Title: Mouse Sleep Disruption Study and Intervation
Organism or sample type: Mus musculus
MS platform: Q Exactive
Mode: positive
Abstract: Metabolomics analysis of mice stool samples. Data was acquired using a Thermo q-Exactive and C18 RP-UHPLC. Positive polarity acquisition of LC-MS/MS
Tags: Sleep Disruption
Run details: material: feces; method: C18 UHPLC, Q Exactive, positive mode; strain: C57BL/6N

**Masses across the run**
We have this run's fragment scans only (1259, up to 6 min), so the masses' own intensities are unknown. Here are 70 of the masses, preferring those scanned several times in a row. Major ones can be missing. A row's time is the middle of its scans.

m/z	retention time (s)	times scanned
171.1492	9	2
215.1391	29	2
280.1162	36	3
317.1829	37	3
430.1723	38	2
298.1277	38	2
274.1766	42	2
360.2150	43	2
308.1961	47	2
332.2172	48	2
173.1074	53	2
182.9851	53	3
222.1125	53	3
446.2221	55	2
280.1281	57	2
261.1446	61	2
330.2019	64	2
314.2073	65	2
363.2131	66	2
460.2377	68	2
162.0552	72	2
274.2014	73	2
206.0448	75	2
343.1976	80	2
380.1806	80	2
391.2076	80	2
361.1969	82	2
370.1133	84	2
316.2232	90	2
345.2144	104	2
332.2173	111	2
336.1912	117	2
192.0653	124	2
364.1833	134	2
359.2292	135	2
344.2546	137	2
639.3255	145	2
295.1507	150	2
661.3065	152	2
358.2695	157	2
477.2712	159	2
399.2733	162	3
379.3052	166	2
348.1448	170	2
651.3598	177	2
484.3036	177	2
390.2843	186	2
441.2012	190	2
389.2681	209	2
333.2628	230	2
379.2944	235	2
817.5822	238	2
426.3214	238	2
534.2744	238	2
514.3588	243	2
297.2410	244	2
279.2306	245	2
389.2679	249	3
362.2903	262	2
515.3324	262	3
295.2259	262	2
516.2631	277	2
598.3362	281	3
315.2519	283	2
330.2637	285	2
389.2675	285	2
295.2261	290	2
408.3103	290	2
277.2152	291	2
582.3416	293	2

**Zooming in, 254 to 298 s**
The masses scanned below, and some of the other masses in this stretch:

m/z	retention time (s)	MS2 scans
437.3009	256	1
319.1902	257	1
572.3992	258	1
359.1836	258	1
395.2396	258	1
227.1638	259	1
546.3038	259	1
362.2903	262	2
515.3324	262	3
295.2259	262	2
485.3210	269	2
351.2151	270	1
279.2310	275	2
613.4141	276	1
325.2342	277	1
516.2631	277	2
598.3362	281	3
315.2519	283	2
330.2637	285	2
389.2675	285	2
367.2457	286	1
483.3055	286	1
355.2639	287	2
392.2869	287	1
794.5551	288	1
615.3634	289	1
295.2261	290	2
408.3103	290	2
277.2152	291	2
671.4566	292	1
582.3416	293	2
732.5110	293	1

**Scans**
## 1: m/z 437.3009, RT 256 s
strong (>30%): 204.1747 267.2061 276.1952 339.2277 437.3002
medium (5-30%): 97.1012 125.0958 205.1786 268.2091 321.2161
Best ion formula, uncertain: C24H41N2O5+. (p = 0.64).
Annotated peaks:
97.1012 C7H13+
125.0958 C8H13O+
204.1747 C14H22N+
267.2061 C15H27N2O2+
276.1952 C17H26NO2+
321.2161 C18H29N2O3+
339.2277 C18H31N2O4+
437.3002 C24H41N2O5+ precursor

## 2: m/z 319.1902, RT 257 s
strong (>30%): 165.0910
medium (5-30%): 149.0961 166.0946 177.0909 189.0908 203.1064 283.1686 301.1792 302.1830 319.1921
Ion formula C19H27O4+; adduct and structure open. (p = 1.00).
Annotated peaks:
149.0961 C10H13O+
165.0910 C10H13O2+
177.0909 C11H13O2+
189.0908 C12H13O2+
203.1064 C13H15O2+
283.1686 C19H23O2+
301.1792 C19H25O3+
319.1921 C19H27O4+ precursor

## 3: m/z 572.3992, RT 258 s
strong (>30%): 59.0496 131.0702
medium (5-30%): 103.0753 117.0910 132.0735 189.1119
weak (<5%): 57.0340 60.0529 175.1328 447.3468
Likely formula C27H54O11 ([M+NH4]+, ion C27H58NO11+). (p = 0.99).
Structure candidates for C27H54O11 [M+NH4]+, most likely first:
CC(O)COC(C)COC(C)COC(C)COC(C)COC(C)COC(C)COC(C)COC(C)C(=O)O (in silico) (10%)
CC(O)COC(C)COC(C)COC(C)C(=O)OC(C)COC(C)COC(C)COC(C)COC(C)CO (8%)
CC(O)COC(C)COC(C)COC(C)COC(C)COC(C)COC(C)COC(C)COCCC(=O)O (7%)
not listed (75%)
Annotated peaks:
59.0496 C3H7O+
103.0753 C5H11O2+
117.0910 C6H13O2+
131.0702 C6H11O3+
175.1328 C9H19O3+
189.1119 C9H17O4+

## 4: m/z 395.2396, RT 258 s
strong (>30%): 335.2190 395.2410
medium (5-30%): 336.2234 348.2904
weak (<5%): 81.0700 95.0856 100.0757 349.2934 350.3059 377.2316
Likely formula C20H36O6 ([M+Na]+, ion C20H36NaO6+). (p = 0.96).
Annotated peaks:
81.0700 C6H9+
95.0856 C7H11+
335.2190 C18H32NaO4+
377.2316 C20H34NaO5+
395.2410 C20H36NaO6+ precursor

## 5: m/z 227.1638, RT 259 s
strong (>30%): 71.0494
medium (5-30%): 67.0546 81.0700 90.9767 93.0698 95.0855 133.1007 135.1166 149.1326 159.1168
Ion formula C13H23O3+; adduct and structure open. (p = 1.00). Class: Fatty Acyls.
Annotated peaks:
67.0546 C5H7+
71.0494 C4H7O+
81.0700 C6H9+
93.0698 C7H9+
95.0855 C7H11+
133.1007 C10H13+
135.1166 C10H15+
149.1326 C11H17+
159.1168 C12H15+

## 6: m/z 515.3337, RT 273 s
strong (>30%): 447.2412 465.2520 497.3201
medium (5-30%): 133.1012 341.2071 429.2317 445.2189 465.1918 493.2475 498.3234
Low-mass fragments fit 133.1012 C10H13+. No confident formula. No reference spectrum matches.

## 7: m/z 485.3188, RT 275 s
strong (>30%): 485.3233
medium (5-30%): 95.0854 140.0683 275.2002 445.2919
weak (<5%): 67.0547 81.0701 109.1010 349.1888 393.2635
Low-mass fragments fit 109.1010 C8H13+, 95.0854 C7H11+, 81.0701 C6H9+, 67.0547 C5H7+. No confident formula. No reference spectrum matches.

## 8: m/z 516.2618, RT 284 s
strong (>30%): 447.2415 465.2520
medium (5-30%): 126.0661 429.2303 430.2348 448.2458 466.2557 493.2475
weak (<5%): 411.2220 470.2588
Tentative formulas, best first: C25H42NO8S+ 0.35. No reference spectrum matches.

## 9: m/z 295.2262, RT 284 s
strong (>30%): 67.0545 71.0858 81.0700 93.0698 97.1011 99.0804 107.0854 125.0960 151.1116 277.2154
Tentatively the lipid FA 18:3;O (C18H30O3, [M+H]+). (p = 0.55).
Annotated peaks:
67.0545 C5H7+
71.0858 C5H11+
81.0700 C6H9+
93.0698 C7H9+
97.1011 C7H13+
99.0804 C6H11O+
107.0854 C8H11+
125.0960 C8H13O+
151.1116 C10H15O+
277.2154 C18H29O2+

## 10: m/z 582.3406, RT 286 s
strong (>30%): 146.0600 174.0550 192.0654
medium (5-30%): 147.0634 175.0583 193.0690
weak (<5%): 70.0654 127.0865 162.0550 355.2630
Likely formula C34H47NO7 ([M+H]+, ion C34H48NO7+). (p = 0.95). Class: Steroids and steroid derivatives.
Structure candidates for C34H47NO7 [M+H]+, most likely first:
CC(CCC(=O)O)C1CCC2C3C(O)CC4CC(OC(=O)CC5C(=O)Nc6ccccc65)CCC4(C)C3CC(O)C12C (in silico) (17%)
not listed (83%)
Annotated peaks:
146.0600 C9H8NO+
174.0550 C10H8NO2+
192.0654 C10H10NO3+

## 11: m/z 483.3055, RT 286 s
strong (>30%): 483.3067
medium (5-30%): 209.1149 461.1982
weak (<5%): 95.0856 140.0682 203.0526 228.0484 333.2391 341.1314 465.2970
Likely formula C28H44O5 ([M+Na]+, ion C28H44NaO5+). (p = 0.91). Class: Prenol lipids.
Annotated peaks:
95.0856 C7H11+
209.1149 C10H18NaO3+
333.2391 C19H34NaO3+
465.2970 C28H42NaO4+
483.3067 C28H44NaO5+ precursor

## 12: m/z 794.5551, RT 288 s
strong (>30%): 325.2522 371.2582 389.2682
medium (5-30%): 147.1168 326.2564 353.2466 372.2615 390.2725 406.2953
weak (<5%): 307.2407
Ion formula C48H76NO8+; adduct and structure open. Another ion of the same compound would help confirm this. (p = 0.92).
Annotated peaks:
147.1168 C11H15+
325.2522 C23H33O+
353.2466 C24H33O2+
371.2582 C24H35O3+
389.2682 C24H37O4+
406.2953 C24H40NO4+

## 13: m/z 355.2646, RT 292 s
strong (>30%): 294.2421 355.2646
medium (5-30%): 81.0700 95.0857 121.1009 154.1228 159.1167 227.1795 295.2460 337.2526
Best ion formula, uncertain: C24H35O2+. (p = 0.69).
Annotated peaks:
81.0700 C6H9+
95.0857 C7H11+
121.1009 C9H13+
159.1167 C12H15+
227.1795 C17H23+
337.2526 C24H33O+
355.2646 C24H35O2+ precursor

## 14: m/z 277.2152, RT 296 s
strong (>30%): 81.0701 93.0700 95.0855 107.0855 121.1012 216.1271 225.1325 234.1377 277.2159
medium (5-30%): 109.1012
Elutes with scan 9, and the two masses fit one molecule, C18H30O3, as [M+H]+ there and [M+H-H2O]+ here. The ion is then C18H29O2+.
Annotated peaks:
81.0701 C6H9+
93.0700 C7H9+
95.0855 C7H11+
107.0855 C8H11+
109.1012 C8H13+
121.1012 C9H13+
277.2159 C18H29O2+ precursor

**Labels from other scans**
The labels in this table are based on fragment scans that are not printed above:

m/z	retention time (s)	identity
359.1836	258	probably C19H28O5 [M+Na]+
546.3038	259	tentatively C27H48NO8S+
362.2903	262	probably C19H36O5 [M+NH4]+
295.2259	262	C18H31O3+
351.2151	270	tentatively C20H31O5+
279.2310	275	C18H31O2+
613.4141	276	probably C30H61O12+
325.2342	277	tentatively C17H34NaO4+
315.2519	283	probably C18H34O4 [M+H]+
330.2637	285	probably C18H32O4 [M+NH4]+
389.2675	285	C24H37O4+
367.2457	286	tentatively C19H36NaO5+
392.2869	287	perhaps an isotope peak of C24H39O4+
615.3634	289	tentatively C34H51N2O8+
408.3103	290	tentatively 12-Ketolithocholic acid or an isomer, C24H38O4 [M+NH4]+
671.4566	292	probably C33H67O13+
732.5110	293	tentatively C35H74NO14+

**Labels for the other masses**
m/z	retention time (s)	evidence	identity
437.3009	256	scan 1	tentatively C24H41N2O5+
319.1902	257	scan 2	C19H27O4+
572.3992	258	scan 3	probably C27H54O11 [M+NH4]+
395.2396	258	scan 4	probably C20H36O6 [M+Na]+
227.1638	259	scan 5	C13H23O3+
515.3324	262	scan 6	no label
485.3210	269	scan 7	no label
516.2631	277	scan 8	no label
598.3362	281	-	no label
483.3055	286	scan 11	probably C28H44O5 [M+Na]+
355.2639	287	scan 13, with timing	probably [M+H-2H2O]+ of the molecule that gives 408.3103 (tentatively 12-Ketolithocholic acid or an isomer)
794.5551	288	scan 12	probably C48H76NO8+
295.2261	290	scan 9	tentatively FA 18:3;O, C18H30O3 [M+H]+
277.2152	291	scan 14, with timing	probably [M+H-H2O]+ of the molecule that gives 295.2261 (tentatively FA 18:3;O)
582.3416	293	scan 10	probably C34H47NO7 [M+H]+

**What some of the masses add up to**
- At 290 s, 2 masses probably come from one molecule, tentatively FA 18:3;O (C18H30O3): 295.2261 [M+H]+ and 277.2152 [M+H-H2O]+.
- At 290 s, 2 masses probably come from one molecule, tentatively 12-Ketolithocholic acid or an isomer (C24H38O4): 408.3103 [M+NH4]+ and 355.2639 [M+H-2H2O]+.